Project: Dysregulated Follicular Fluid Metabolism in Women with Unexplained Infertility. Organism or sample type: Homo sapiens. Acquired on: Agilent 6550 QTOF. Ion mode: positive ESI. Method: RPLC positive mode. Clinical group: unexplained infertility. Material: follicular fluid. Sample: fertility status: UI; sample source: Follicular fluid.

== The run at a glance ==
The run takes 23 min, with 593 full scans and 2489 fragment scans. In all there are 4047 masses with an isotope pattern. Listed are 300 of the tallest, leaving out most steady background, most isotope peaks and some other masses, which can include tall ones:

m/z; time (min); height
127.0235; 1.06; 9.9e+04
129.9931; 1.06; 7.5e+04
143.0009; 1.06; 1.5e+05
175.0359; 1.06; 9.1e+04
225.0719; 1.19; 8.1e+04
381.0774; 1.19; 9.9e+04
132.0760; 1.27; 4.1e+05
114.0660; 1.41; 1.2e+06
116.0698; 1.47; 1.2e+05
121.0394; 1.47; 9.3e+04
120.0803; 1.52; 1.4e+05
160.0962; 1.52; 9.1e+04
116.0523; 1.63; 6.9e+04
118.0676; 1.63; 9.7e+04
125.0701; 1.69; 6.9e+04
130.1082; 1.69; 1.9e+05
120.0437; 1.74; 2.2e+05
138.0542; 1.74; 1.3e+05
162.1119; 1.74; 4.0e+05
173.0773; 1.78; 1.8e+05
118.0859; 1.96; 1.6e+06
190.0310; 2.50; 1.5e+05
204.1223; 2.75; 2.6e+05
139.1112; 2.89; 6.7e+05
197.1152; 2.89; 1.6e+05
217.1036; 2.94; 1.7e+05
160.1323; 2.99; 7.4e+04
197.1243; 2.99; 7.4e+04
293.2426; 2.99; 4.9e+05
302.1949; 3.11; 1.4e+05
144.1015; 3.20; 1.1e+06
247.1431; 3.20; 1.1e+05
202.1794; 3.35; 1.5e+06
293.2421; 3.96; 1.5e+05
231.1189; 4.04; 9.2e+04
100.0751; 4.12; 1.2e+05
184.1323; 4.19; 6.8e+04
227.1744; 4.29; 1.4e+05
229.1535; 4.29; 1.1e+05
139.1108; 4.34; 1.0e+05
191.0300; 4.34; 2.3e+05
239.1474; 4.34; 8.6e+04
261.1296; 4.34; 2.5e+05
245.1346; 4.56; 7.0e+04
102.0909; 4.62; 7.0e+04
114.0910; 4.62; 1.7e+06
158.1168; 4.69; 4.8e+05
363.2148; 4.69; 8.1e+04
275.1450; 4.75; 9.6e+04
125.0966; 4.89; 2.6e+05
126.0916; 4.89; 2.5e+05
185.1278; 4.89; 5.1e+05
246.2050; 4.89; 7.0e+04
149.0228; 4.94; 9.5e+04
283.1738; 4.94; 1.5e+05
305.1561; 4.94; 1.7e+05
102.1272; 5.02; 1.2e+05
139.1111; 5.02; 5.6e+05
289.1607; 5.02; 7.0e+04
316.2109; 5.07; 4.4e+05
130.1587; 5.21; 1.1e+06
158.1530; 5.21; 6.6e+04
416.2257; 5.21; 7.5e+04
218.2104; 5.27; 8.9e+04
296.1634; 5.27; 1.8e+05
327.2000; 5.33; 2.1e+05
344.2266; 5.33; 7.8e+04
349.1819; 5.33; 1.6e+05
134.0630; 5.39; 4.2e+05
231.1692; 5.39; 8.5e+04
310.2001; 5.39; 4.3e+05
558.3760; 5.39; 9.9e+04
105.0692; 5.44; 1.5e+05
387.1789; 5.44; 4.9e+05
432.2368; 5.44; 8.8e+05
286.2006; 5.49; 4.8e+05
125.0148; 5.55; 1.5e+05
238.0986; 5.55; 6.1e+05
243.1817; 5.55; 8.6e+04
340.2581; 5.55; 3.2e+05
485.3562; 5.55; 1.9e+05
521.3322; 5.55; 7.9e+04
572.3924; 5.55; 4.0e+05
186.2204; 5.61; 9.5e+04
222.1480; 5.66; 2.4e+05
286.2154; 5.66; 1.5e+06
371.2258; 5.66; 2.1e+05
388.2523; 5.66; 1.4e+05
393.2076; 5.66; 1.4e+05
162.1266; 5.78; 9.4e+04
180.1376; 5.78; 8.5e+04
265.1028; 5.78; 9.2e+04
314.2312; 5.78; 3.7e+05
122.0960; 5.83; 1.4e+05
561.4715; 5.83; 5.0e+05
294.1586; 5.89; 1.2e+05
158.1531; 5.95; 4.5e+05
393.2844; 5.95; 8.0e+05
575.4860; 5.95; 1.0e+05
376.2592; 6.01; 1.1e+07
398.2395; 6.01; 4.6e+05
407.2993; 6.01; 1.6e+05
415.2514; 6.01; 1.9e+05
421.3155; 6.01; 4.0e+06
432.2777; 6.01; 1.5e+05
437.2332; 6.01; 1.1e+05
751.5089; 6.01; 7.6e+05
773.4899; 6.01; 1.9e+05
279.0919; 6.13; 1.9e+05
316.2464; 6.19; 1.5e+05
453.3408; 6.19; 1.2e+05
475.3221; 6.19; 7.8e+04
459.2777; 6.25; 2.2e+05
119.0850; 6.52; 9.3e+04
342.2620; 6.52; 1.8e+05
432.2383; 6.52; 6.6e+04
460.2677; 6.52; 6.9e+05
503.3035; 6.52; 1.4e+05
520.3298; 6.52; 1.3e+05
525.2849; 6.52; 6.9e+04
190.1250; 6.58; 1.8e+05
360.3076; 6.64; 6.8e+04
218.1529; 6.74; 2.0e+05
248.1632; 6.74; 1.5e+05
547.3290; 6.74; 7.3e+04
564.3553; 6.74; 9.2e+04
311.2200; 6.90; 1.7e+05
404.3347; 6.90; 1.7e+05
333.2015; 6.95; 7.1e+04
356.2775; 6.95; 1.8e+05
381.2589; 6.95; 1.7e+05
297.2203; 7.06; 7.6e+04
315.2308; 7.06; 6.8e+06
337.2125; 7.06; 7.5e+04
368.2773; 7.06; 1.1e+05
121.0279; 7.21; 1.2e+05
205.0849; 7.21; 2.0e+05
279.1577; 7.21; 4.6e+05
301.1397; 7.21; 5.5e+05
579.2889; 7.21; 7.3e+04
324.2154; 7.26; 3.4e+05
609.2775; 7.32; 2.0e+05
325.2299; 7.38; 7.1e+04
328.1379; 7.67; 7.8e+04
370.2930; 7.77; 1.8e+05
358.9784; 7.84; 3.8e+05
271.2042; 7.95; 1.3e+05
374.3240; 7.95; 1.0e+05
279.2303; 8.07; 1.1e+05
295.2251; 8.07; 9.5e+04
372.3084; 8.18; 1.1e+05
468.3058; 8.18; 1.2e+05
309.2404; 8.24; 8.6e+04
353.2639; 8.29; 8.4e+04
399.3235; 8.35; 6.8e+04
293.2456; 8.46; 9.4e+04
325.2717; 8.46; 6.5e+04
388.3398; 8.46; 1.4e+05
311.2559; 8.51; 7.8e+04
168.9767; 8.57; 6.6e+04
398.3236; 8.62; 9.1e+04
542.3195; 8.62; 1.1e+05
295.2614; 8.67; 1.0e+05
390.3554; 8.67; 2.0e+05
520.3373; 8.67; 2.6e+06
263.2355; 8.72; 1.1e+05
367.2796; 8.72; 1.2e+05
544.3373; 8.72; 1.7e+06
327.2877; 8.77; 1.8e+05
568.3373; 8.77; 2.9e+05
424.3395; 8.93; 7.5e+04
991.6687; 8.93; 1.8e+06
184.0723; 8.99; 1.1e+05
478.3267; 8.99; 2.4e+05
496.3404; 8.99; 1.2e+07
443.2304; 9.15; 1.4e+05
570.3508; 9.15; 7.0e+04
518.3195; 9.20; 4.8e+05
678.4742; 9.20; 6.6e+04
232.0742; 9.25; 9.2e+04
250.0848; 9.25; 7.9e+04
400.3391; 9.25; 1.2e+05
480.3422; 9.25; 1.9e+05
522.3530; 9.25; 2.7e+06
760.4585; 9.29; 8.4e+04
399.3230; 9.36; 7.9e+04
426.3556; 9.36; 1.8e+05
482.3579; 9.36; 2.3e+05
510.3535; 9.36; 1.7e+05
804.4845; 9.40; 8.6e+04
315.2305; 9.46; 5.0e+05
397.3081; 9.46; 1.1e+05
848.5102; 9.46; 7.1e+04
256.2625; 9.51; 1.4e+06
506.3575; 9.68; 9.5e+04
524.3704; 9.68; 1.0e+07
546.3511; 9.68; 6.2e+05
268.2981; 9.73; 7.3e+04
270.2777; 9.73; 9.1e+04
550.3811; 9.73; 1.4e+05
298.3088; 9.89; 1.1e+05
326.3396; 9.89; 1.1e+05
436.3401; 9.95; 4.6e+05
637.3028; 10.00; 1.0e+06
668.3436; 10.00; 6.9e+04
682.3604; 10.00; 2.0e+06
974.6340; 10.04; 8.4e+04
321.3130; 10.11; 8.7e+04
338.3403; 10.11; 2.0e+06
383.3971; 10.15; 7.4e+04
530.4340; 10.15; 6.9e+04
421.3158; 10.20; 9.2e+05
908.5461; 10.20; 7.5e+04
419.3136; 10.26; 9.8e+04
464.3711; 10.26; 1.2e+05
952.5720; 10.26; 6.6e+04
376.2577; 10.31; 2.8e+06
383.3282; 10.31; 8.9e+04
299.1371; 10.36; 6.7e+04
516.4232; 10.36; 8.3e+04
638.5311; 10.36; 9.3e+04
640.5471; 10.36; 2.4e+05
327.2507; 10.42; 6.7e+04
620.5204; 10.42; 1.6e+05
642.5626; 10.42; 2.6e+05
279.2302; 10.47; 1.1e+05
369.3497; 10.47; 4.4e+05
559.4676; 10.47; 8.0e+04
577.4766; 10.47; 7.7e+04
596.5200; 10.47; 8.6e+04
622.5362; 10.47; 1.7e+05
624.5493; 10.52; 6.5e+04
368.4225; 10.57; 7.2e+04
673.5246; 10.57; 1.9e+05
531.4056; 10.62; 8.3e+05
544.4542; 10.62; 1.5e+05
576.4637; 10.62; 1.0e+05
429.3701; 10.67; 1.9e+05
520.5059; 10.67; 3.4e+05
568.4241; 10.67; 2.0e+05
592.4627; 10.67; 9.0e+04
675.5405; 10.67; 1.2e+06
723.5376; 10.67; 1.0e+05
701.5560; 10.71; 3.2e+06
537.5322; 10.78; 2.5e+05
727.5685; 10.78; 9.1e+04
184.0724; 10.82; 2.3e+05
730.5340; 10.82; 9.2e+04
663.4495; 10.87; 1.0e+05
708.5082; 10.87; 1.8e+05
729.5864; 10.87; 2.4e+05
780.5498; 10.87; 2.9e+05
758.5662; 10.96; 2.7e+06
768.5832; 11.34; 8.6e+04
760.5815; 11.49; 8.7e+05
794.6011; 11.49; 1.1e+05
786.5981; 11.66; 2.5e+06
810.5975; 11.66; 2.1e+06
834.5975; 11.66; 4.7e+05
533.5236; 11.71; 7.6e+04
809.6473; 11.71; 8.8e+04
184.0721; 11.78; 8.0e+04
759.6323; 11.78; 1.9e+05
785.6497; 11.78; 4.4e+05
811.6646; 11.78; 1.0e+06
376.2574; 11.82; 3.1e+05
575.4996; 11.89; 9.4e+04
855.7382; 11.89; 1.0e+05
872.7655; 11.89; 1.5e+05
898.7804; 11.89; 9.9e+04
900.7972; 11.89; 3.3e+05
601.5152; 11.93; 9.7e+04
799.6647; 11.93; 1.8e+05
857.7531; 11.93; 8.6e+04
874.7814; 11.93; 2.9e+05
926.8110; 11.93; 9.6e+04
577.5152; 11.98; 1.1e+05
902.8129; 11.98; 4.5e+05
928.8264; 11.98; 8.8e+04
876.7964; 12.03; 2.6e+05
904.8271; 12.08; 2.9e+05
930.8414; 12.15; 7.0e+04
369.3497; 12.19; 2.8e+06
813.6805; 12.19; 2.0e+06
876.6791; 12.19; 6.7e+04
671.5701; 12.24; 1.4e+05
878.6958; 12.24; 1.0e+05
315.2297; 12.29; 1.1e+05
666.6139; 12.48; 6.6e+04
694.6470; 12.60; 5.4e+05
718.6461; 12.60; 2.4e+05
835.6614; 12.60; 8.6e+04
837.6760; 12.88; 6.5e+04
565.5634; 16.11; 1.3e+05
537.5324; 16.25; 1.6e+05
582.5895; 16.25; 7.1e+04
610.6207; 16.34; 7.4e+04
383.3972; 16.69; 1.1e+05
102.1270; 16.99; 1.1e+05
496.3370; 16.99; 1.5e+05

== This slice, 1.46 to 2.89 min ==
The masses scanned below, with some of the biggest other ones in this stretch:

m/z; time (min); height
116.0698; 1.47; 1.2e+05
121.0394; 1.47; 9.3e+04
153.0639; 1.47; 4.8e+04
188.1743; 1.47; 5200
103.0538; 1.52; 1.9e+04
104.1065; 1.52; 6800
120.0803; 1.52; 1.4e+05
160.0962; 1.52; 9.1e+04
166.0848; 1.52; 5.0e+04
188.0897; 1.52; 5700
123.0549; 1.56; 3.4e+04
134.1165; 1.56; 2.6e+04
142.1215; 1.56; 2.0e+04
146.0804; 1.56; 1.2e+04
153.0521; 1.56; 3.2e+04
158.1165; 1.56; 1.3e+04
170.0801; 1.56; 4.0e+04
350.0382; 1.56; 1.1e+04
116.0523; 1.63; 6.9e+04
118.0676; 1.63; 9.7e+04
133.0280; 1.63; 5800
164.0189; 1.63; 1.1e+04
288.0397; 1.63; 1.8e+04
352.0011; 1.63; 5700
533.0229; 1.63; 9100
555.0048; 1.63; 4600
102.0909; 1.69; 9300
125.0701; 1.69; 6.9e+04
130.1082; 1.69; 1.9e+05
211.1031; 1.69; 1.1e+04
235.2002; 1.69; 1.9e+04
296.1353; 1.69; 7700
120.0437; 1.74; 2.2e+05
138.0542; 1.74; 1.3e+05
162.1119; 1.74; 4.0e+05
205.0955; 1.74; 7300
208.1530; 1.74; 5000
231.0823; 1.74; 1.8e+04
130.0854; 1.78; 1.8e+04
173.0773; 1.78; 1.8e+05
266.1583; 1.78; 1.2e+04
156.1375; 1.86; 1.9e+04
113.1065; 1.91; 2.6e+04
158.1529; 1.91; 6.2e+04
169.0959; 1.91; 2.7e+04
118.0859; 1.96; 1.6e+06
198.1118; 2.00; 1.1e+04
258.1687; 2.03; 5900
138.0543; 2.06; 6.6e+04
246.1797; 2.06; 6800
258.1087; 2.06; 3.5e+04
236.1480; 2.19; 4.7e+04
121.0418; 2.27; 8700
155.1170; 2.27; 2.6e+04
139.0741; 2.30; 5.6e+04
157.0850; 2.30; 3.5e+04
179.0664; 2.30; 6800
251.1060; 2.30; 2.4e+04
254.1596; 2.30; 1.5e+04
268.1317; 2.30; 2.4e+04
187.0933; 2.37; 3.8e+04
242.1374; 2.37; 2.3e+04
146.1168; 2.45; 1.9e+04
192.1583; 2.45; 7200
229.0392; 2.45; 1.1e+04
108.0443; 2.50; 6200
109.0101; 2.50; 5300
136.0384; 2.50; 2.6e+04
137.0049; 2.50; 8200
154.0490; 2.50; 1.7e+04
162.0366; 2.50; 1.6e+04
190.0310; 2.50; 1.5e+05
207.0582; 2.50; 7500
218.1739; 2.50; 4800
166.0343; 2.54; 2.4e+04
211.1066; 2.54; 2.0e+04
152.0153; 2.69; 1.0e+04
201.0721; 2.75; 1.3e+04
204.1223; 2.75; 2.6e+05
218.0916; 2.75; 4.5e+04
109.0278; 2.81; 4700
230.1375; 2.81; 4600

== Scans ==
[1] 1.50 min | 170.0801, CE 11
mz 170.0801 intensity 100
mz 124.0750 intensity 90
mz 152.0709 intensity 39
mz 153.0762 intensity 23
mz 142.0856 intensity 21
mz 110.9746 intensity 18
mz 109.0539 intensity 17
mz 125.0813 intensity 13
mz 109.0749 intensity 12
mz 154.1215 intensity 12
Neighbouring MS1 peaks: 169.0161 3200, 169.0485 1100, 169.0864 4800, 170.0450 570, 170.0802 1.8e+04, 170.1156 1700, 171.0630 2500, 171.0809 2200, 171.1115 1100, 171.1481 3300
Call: Composition C8H12NO3+; not identified further. A better scan would help confirm this.

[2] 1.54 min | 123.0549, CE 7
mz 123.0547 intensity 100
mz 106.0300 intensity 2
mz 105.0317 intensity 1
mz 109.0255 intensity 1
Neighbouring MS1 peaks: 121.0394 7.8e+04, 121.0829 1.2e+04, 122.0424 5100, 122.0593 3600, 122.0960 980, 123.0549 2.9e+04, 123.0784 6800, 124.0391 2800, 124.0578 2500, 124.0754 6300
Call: Tentative composition C6H7N2O+.

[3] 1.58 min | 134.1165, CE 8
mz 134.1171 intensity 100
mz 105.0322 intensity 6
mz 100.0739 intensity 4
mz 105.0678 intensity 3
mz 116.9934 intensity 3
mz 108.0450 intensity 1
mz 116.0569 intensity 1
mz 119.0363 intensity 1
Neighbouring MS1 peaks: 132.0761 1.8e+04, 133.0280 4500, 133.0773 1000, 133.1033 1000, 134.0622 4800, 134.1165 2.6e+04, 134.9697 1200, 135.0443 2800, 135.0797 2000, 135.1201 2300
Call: Composition C6H16NO2+; not identified further. A better scan would help confirm this.

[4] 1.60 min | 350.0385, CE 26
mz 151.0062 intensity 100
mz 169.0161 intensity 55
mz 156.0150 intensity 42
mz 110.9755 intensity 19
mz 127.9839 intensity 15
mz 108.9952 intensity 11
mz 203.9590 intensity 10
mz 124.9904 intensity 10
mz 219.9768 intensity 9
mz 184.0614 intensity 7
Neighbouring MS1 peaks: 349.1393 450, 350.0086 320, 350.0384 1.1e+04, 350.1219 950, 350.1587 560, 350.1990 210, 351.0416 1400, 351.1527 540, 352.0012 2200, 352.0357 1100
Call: No formula scored well. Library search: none.

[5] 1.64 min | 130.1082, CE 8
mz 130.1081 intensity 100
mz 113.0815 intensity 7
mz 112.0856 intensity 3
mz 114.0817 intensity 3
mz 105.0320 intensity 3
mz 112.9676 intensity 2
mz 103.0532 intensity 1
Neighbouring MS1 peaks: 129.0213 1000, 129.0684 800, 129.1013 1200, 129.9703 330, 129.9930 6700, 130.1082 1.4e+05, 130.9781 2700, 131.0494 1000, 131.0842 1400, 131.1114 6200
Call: Ion C4H12N5+, likely [M+H]+ of C4H11N5; structure open.

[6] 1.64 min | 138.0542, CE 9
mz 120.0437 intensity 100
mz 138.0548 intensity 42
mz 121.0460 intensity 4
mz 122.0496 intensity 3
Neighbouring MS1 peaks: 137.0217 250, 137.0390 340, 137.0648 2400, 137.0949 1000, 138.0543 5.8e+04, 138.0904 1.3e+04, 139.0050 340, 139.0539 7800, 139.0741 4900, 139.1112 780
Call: Composition C7H8NO2+; not identified further. (p = 1.00).
Annotated peaks: 138.0548 = precursor | 120.0437 = C7H6NO+ loss of H2O

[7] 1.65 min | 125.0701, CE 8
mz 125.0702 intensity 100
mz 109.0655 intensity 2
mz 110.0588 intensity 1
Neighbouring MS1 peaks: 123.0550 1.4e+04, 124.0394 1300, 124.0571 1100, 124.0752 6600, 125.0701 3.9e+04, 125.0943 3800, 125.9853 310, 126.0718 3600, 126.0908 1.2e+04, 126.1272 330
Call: Tentative composition C6H9N2O+. Another ion of the same compound would help confirm this.

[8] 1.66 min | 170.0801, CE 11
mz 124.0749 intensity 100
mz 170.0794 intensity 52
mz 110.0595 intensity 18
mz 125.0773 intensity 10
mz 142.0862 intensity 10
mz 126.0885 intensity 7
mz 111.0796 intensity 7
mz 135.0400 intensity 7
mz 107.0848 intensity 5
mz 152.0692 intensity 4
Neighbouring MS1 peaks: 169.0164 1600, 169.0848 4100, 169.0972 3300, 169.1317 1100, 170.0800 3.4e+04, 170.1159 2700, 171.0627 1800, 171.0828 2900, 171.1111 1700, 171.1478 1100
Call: Ion C8H12NO3+, likely [M+H]+ of C8H11NO3; structure open. (p = 0.71).
Annotated peaks: 170.0794 = precursor | 152.0692 = C8H10NO2+ loss of H2O | 142.0862 = C7H12NO2+ loss of CO | 124.0749 = C7H10NO+ loss of CH2O2 | 111.0796 = C7H11O+ loss of CHNO2 | 110.0595 = C6H8NO+ loss of C2H4O2

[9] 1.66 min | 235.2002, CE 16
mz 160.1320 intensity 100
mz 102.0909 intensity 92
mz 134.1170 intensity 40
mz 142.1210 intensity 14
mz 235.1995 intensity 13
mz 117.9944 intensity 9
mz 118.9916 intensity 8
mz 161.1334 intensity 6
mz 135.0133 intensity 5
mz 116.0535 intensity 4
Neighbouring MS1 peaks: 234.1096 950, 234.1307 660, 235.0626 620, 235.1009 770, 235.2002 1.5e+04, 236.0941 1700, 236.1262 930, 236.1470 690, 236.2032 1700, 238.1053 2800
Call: Ion C11H27N2O3+, likely [M+H]+ of C11H26N2O3; structure open. (p = 0.95). Class: Organonitrogen compounds.
Annotated peaks: 235.1995 = precursor | 160.1320 = C8H18NO2+ loss of C3H9NO | 142.1210 = C8H16NO+ | 134.1170 = C6H16NO2+ | 102.0909 = C5H12NO+
Chance of each structure for C11H26N2O3 [M+H]+: 1-[2-[bis(2-hydroxypropyl)amino]ethylamino]propan-2-ol, CC(O)CNCCN(CC(C)O)CC(C)O, p=0.21 | other, p=0.79

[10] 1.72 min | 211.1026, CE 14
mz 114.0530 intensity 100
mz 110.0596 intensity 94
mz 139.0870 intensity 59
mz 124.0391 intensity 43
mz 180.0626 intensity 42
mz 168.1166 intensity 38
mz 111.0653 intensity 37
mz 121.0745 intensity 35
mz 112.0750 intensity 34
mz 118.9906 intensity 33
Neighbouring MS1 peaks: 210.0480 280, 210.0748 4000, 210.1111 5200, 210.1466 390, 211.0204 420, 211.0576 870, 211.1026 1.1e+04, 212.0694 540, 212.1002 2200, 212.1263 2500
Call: No formula scored well. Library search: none.

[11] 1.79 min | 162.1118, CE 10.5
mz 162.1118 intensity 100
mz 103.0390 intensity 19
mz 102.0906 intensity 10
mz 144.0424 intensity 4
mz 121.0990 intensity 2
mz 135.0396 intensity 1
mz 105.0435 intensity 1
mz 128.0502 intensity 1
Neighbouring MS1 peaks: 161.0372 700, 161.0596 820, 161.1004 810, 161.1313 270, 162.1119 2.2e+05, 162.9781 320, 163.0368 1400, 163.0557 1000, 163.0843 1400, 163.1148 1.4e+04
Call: Composition C7H16NO3+; not identified further. (p = 1.00). Class: Organonitrogen compounds.
Annotated peaks: 162.1118 = precursor | 103.0390 = C4H7O3+ loss of C3H9N | 102.0906 = C5H12NO+ loss of C2H4O2

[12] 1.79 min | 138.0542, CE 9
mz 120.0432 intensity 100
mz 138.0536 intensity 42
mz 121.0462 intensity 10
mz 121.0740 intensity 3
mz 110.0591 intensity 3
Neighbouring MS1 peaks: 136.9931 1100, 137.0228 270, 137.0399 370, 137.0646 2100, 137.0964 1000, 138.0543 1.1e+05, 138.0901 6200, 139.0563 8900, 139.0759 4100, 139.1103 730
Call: Composition C7H8NO2+; not identified further. (p = 1.00).
Annotated peaks: 138.0536 = precursor | 120.0432 = C7H6NO+ loss of H2O

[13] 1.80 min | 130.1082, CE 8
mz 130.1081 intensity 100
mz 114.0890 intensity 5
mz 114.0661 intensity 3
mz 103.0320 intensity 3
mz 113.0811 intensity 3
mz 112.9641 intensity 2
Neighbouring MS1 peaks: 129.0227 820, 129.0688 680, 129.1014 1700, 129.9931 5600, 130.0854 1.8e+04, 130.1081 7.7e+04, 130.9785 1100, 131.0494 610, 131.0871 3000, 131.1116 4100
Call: Ion C4H12N5+, likely [M+H]+ of C4H11N5; structure open. (p = 0.83).
Annotated peaks: 130.1081 = precursor | 113.0811 = C4H9N4+ loss of NH3

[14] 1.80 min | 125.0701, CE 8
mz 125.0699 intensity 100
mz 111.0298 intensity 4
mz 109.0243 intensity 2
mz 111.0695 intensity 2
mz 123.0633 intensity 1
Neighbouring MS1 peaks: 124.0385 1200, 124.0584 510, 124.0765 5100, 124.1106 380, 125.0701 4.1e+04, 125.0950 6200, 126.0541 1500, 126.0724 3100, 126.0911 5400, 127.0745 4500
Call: Tentative composition C6H9N2O+.

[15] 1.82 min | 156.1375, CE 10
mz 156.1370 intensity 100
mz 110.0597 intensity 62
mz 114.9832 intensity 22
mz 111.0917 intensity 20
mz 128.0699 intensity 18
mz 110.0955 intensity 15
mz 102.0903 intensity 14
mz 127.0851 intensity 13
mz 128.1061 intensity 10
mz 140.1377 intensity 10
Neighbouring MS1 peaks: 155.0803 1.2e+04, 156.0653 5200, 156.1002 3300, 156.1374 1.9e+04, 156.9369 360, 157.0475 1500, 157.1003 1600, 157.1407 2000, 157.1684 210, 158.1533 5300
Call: Tentative composition C9H18NO+.

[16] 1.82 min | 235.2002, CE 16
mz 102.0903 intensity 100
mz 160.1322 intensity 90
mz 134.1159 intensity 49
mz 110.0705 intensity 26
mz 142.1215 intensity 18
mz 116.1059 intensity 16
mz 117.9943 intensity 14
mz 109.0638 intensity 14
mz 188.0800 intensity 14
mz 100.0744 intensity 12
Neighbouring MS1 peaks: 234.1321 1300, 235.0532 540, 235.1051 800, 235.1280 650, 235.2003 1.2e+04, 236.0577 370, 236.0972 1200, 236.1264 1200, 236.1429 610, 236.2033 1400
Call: Ion C11H27N2O3+, likely [M+H]+ of C11H26N2O3; structure open. (p = 0.93). Class: Organonitrogen compounds. A better scan would help confirm this.
Annotated peaks: 160.1322 = C8H18NO2+ loss of C3H9NO | 142.1215 = C8H16NO+ | 134.1159 = C6H16NO2+ | 116.1059 = C6H14NO+ | 109.0638 = C7H9O+ | 102.0903 = C5H12NO+ | 100.0744 = C5H10NO+
Chance of each structure for C11H26N2O3 [M+H]+: 1-[2-[bis(2-hydroxypropyl)amino]ethylamino]propan-2-ol, CC(O)CNCCN(CC(C)O)CC(C)O, p=0.19 | other, p=0.81

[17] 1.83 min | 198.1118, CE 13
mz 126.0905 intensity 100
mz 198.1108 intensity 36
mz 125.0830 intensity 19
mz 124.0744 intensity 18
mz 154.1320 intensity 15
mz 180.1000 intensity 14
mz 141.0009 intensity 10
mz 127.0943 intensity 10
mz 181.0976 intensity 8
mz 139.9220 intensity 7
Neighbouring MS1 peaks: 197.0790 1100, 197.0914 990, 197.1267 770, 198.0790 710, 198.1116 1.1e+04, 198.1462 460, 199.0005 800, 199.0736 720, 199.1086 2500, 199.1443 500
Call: Composition C10H16NO3+; not identified further. (p = 0.95).
Annotated peaks: 198.1108 = precursor | 180.1000 = C10H14NO2+ loss of H2O | 126.0905 = C7H12NO+ loss of C3H4O2 | 124.0744 = C7H10NO+ loss of C3H6O2

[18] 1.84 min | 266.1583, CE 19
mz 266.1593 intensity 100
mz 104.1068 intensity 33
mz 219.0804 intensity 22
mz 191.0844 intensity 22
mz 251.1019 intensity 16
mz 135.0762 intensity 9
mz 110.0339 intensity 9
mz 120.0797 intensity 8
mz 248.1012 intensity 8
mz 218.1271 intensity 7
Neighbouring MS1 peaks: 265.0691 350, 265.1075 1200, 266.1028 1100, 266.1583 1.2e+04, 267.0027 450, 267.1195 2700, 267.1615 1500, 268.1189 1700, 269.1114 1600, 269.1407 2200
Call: Losses from the precursor: C6H10O5 to 104.1068. Small ions: 110.0339 C4H4N3O+, 104.1068 C5H14NO+. Commonly read as 104.1068 (choline), though other structures fit. No formula scored well. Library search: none.

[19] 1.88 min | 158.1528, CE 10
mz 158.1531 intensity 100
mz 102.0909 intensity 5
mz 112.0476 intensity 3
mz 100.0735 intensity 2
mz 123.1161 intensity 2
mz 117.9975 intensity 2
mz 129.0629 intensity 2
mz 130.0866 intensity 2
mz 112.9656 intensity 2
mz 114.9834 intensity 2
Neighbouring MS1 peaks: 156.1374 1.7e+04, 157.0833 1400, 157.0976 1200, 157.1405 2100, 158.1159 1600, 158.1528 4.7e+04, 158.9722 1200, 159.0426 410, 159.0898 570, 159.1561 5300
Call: Tentative composition C9H20NO+.

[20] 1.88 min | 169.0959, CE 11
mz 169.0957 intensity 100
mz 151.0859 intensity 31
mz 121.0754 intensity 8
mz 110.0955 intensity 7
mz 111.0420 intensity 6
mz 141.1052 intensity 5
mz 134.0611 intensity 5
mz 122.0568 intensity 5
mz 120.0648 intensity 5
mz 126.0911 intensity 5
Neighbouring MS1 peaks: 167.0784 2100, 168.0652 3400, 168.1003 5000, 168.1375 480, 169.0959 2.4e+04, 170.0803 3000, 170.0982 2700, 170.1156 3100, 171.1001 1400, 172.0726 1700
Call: Composition C8H13N2O2+; not identified further. (p = 0.93).
Annotated peaks: 169.0957 = precursor | 151.0859 = C8H11N2O+ loss of H2O | 126.0911 = C7H12NO+ loss of HNCO | 121.0754 = C7H9N2+ loss of CH4O2 | 110.0955 = C7H12N+ loss of CHNO2

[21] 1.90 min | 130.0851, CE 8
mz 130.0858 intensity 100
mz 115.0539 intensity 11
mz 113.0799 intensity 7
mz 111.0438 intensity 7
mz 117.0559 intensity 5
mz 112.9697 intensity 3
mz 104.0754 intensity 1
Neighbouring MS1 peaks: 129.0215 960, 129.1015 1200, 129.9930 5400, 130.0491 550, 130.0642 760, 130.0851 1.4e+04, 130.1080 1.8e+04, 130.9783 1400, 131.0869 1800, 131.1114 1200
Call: Composition C6H12NO2+; not identified further. A better scan would help confirm this. The spectrum may be mixed.

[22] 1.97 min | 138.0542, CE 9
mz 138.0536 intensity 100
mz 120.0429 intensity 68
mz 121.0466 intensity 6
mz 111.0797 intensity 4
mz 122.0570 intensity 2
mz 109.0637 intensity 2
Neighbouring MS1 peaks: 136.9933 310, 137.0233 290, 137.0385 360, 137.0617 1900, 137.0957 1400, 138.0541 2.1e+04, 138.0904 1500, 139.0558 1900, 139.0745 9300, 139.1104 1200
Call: Composition C7H8NO2+; not identified further. A better scan would help confirm this. (p = 0.98).
Annotated peaks: 138.0536 = precursor | 120.0429 = C7H6NO+ loss of H2O

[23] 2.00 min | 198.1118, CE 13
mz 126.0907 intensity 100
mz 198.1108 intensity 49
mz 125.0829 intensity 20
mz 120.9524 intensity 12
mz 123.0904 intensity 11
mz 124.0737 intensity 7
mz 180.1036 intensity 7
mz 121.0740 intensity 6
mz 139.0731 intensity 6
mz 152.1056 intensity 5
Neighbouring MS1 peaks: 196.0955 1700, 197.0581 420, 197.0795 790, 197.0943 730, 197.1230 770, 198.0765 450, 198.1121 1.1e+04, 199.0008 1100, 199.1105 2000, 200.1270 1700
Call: Composition C10H16NO3+; not identified further. (p = 0.95).
Annotated peaks: 198.1108 = precursor | 152.1056 = C9H14NO+ loss of CH2O2 | 126.0907 = C7H12NO+ loss of C3H4O2

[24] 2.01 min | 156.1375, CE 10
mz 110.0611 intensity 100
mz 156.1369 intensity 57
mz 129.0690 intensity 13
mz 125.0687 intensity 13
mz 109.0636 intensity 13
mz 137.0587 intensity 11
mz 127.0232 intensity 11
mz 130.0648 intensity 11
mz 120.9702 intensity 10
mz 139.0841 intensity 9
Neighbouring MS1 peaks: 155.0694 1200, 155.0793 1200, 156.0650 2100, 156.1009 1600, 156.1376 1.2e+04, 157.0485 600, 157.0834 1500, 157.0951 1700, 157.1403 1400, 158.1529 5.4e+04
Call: Tentative composition C9H18NO+. A better scan would help confirm this. Much of the strong signal is not assigned to this ion.

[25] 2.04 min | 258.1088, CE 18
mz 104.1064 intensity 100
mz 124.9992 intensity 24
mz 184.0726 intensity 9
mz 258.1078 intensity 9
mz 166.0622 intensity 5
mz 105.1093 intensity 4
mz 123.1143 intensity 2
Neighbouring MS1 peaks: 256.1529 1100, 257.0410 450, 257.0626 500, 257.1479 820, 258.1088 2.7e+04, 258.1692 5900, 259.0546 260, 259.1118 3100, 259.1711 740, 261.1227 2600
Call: C8H20NO6P, seen as [M+H]+. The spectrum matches Glycero-3-phosphocholine, C[N+](C)(C)CCOP(=O)([O-])OCC(O)CO (MSI level 2). Class: Glycerophospholipids.
Annotated peaks: 258.1078 = precursor | 184.0726 = C5H15NO4P+ phosphocholine head group | 166.0622 = C5H13NO3P+ loss of C3H8O3 | 124.9992 = C2H6O4P+ | 104.1064 = C5H14NO+ choline

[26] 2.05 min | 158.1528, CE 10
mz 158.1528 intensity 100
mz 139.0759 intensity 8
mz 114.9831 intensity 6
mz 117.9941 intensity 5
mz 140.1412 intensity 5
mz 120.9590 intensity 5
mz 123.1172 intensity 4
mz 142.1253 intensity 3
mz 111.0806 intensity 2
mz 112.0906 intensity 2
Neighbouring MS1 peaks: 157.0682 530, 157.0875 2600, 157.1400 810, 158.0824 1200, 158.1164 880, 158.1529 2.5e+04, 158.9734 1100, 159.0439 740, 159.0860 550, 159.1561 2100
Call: Tentative composition C9H20NO+. A better scan would help confirm this.

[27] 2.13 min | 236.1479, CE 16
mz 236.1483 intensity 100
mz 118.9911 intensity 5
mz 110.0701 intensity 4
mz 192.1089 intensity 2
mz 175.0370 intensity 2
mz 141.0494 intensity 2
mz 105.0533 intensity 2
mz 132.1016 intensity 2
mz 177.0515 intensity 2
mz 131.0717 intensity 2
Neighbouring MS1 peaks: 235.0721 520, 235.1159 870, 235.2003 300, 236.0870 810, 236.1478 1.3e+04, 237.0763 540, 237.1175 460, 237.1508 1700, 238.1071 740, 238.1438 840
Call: Small ions: 132.1016 C6H14NO2+, 110.0701 C5H8N3+, 105.0533 C4H9O3+. Commonly read as 110.0701 (histidine immonium), though other structures fit. No formula scored well. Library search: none.

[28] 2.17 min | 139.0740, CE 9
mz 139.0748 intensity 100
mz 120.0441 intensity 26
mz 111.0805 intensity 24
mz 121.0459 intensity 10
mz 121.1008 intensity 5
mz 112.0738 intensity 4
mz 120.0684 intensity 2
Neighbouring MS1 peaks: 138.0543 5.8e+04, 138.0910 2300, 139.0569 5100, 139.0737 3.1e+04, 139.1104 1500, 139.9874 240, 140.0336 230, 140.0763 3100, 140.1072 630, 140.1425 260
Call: Composition C8H11O2+; not identified further. Another ion of the same compound would help confirm this.

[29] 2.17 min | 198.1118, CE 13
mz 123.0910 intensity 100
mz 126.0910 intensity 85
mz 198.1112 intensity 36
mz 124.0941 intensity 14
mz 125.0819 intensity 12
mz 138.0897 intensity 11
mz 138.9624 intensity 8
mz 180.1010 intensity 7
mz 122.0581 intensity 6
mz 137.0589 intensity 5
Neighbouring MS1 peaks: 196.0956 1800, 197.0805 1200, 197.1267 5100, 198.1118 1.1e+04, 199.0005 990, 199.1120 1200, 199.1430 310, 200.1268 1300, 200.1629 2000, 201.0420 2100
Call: Tentative composition C10H16NO3+.

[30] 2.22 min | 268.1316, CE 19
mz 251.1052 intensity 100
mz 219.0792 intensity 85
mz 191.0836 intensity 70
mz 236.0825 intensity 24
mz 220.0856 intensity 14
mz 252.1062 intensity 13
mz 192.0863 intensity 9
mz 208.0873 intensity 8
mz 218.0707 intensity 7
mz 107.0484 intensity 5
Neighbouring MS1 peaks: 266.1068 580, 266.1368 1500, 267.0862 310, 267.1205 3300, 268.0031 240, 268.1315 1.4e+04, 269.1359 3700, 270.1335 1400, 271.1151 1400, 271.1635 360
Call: Formula C17H17NO2, ion [M+H]+. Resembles 1-methoxy-5,6,6a,7-tetrahydro-4H-dibenzo[de,g]quinolin-2-ol (c1cccc2c1-c1c(OC)c(O)cc3c1C(C2)NCC3) but not peak for peak; possibly an isomer. (Aporphines).
Annotated peaks: 251.1052 = C17H15O2+ loss of NH3 | 236.0825 = C16H12O2+• | 219.0792 = C16H11O+ | 191.0836 = C15H11+ loss of C2H7NO2

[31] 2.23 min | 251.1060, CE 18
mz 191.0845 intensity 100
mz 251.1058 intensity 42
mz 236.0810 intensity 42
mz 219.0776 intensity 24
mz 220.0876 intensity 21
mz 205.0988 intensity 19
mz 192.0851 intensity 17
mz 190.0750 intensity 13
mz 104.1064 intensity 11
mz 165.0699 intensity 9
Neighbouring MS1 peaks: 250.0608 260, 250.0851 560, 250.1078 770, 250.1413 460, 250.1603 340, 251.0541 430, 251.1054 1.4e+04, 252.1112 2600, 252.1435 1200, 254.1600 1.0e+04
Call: Appears at about the same time as scan 30, and together they fit one molecule, C17H17NO2, as [M+H]+ there and [M+H-NH3]+ here. The ion is then C17H15O2+.
Annotated peaks: 251.1058 = precursor | 236.0810 = C16H12O2+• | 220.0876 = C16H12O+• | 191.0845 = C15H11+ loss of C2H4O2

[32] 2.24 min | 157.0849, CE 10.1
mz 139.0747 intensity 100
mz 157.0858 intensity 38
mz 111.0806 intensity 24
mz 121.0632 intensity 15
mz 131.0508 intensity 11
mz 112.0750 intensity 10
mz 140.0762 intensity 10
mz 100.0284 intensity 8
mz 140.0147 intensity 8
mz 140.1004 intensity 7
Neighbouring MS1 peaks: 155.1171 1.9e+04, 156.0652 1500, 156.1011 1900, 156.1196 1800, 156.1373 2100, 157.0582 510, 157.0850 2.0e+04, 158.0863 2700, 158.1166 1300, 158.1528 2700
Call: Ion C8H13O3+, likely [M+H]+ of C8H12O3; structure open. (p = 0.76).
Annotated peaks: 157.0858 = precursor | 139.0747 = C8H11O2+ loss of H2O | 121.0632 = C8H9O+ loss of 2 H2O | 111.0806 = C7H11O+ loss of CH2O2

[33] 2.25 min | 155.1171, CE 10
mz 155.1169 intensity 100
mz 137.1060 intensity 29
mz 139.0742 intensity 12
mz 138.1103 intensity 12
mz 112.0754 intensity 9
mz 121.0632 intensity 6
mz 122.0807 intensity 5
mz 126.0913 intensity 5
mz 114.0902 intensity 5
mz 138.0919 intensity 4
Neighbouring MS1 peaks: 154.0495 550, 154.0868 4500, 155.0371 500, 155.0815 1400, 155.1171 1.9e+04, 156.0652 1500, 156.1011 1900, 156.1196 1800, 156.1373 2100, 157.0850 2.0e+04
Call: Composition C8H15N2O+; not identified further. (p = 0.94).
Annotated peaks: 155.1169 = precursor | 137.1060 = C8H13N2+ loss of H2O | 126.0913 = C7H12NO+ loss of CH3N | 114.0902 = C6H12NO+ loss of C2H3N | 112.0754 = C6H10NO+ loss of C2H5N

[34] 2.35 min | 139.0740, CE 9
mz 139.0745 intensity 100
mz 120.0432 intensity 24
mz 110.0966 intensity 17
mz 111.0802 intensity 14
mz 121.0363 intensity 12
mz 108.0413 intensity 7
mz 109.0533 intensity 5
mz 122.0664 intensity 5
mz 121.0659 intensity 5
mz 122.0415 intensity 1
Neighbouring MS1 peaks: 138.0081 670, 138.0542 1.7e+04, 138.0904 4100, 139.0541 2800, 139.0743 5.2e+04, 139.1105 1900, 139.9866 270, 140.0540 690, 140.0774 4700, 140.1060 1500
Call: Appears at about the same time as scan 32, which has this ion among its fragments, so it may be a piece formed before the scan. From this scan alone: Tentative composition C8H11O2+. Another ion of the same compound would help confirm this.

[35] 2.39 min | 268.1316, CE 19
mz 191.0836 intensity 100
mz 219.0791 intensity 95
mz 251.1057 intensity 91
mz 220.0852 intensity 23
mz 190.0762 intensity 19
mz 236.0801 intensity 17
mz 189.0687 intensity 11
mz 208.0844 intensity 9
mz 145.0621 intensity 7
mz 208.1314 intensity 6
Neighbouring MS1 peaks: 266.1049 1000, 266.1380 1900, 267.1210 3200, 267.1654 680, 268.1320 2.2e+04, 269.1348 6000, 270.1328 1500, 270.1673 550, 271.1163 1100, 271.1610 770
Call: Composition C17H18NO2+; not identified further. (p = 0.99).
Annotated peaks: 251.1057 = C17H15O2+ loss of NH3 | 219.0791 = C16H11O+ | 191.0836 = C15H11+ loss of C2H7NO2 | 190.0762 = C15H10+• | 189.0687 = C15H9+

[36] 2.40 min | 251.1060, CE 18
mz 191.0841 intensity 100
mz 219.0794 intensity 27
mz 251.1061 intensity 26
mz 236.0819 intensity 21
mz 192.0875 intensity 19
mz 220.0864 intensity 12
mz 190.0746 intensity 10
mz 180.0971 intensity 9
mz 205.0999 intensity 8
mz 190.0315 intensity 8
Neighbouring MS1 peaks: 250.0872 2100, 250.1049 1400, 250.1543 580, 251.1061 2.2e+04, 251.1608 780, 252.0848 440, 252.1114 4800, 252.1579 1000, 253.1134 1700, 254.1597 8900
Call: Comes out with scan 30, and the two masses fit one molecule, C17H17NO2, as [M+H]+ there and [M+H-NH3]+ here. So this ion is probably C17H15O2+.
Annotated peaks: 251.1061 = precursor | 236.0819 = C16H12O2+• | 220.0864 = C16H12O+• | 219.0794 = C16H11O+ loss of CH4O | 205.0999 = C16H13+ loss of CH2O2 | 191.0841 = C15H11+ loss of C2H4O2

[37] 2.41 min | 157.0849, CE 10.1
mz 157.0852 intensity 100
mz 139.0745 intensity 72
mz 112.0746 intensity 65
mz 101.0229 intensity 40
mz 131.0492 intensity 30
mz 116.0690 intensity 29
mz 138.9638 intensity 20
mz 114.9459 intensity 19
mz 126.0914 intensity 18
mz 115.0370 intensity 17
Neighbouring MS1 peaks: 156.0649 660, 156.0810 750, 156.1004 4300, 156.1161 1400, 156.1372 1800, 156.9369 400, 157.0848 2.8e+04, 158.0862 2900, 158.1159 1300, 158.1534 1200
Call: Tentative composition C8H13O3+.

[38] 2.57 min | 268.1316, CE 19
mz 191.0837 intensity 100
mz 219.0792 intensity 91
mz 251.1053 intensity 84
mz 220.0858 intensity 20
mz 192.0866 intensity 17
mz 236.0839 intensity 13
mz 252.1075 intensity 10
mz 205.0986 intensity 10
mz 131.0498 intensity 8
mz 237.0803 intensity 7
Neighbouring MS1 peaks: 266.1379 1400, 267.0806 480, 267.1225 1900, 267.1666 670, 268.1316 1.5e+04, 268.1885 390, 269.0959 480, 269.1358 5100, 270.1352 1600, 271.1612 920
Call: Tentatively Coclaurine, COc1cc2c(cc1O)C(Cc1ccc(O)cc1)NCC2 or a related isomer (C17H19NO3, [M+H-H2O]+). Another ion of the same compound would help confirm this. (p = 0.54).
Annotated peaks: 251.1053 = C17H15O2+ loss of NH3 | 219.0792 = C16H11O+ | 191.0837 = C15H11+ loss of C2H7NO2

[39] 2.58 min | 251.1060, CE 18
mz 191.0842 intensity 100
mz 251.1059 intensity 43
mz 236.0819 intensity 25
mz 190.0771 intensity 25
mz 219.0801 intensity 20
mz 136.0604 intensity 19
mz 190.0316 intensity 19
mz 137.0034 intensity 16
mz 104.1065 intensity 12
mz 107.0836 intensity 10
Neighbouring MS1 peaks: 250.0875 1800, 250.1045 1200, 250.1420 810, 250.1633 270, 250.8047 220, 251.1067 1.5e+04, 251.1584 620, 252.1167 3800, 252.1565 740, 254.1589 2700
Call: This mass peaks at the same time as that of scan 30, and the two masses fit one molecule, C17H17NO2, as [M+H]+ there and [M+H-NH3]+ here. That would make the ion C17H15O2+.
Annotated peaks: 251.1059 = precursor | 236.0819 = C16H12O2+• | 219.0801 = C16H11O+ loss of CH4O | 191.0842 = C15H11+ loss of C2H4O2 | 190.0771 = C15H10+•

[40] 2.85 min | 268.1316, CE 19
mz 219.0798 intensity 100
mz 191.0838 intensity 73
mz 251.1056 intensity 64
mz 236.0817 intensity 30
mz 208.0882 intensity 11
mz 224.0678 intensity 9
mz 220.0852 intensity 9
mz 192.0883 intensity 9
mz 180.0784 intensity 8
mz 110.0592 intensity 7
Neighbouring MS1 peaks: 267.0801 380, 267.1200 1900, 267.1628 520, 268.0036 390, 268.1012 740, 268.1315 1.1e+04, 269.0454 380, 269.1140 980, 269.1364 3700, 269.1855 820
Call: Tentative: 1-methoxy-5,6,6a,7-tetrahydro-4H-dibenzo[de,g]quinolin-2-ol (C17H17NO2, [M+H]+), c1ccc2c(c1)CC1NCCc3cc(O)c(OC)c-2c31, or a close isomer. Belongs to Alkaloids and derivatives > Aporphines.
Annotated peaks: 251.1056 = C17H15O2+ loss of NH3 | 236.0817 = C16H12O2+• | 219.0798 = C16H11O+ | 191.0838 = C15H11+ loss of C2H7NO2

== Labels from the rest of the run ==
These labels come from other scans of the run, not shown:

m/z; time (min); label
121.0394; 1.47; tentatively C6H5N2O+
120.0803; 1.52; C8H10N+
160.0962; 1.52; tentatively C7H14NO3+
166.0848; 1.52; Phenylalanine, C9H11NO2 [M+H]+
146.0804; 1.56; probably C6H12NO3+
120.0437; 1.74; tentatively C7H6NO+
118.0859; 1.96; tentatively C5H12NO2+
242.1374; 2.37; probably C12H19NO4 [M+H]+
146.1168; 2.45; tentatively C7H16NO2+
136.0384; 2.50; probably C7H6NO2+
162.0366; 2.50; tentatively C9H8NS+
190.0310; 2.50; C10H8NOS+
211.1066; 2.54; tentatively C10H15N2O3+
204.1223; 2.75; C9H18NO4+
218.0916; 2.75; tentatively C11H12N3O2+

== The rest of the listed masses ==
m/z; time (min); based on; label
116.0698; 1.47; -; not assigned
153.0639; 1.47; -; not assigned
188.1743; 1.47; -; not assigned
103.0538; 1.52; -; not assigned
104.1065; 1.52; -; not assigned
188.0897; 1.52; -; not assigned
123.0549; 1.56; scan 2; tentatively C6H7N2O+
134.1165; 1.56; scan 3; probably C6H16NO2+
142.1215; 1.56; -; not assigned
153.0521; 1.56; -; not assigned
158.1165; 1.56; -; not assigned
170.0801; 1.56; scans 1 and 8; probably C8H11NO3 [M+H]+
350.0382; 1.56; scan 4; not assigned
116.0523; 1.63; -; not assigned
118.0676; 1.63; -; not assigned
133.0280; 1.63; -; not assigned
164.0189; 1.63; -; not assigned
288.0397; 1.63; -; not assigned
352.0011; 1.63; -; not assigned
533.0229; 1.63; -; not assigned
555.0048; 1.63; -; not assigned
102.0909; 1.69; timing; probably an in-source fragment of the molecule that gives 235.2002 (C11H26N2O3)
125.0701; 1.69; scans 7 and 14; tentatively C6H9N2O+
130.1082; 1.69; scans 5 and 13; probably C4H11N5 [M+H]+
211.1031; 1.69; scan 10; not assigned
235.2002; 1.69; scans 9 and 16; probably C11H26N2O3 [M+H]+
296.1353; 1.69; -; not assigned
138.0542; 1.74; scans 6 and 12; C7H8NO2+
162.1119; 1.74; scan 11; C7H16NO3+
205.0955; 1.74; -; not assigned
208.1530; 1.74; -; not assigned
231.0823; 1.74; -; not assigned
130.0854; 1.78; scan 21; probably C6H12NO2+ (the spectrum may be mixed)
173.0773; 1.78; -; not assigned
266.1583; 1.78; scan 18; not assigned
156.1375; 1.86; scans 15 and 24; tentatively C9H18NO+
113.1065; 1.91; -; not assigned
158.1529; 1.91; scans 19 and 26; tentatively C9H20NO+
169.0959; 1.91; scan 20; C8H13N2O2+
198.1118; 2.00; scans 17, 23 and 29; C10H16NO3+
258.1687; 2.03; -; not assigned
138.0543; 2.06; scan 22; probably C7H8NO2+
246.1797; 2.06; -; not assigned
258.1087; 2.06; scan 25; putatively Glycero-3-phosphocholine, C8H20NO6P [M+H]+
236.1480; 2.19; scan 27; not assigned
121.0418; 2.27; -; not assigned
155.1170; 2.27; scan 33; C8H15N2O+
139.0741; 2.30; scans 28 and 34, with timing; C8H11O2+, probably an in-source fragment of the molecule that gives 157.0850 (C8H12O3)
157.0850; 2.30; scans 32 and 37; probably C8H12O3 [M+H]+
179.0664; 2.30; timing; probably [M+Na]+ of the molecule that gives 157.0850 (C8H12O3)
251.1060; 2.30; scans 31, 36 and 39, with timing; probably [M+H-NH3]+ of the molecule that gives 268.1317 (C17H17NO2)
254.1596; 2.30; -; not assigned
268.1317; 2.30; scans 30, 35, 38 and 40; tentatively 1-methoxy-5,6,6a,7-tetrahydro-4H-dibenzo[de,g]quinolin-2-ol or an isomer, C17H17NO2 [M+H]+
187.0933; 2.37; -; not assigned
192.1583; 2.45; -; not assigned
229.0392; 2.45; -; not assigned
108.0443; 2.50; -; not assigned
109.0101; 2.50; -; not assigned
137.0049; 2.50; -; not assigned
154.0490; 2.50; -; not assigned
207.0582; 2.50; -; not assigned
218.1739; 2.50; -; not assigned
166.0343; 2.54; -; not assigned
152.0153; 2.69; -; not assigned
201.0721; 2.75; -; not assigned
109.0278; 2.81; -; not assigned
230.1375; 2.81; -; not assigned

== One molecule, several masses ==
- At 1.69 min, 2 masses probably come from one molecule, C11H26N2O3: 235.2002 [M+H]+ and 102.0909 fragment.
- At 2.30 min, 2 masses probably come from one molecule, tentatively 1-methoxy-5,6,6a,7-tetrahydro-4H-dibenzo[de,g]quinolin-2-ol or an isomer (C17H17NO2): 268.1317 [M+H]+ and 251.1060 [M+H-NH3]+.
- At 2.30 min, 3 masses probably come from one molecule, C8H12O3: 157.0850 [M+H]+, 179.0664 [M+Na]+ and 139.0741 fragment.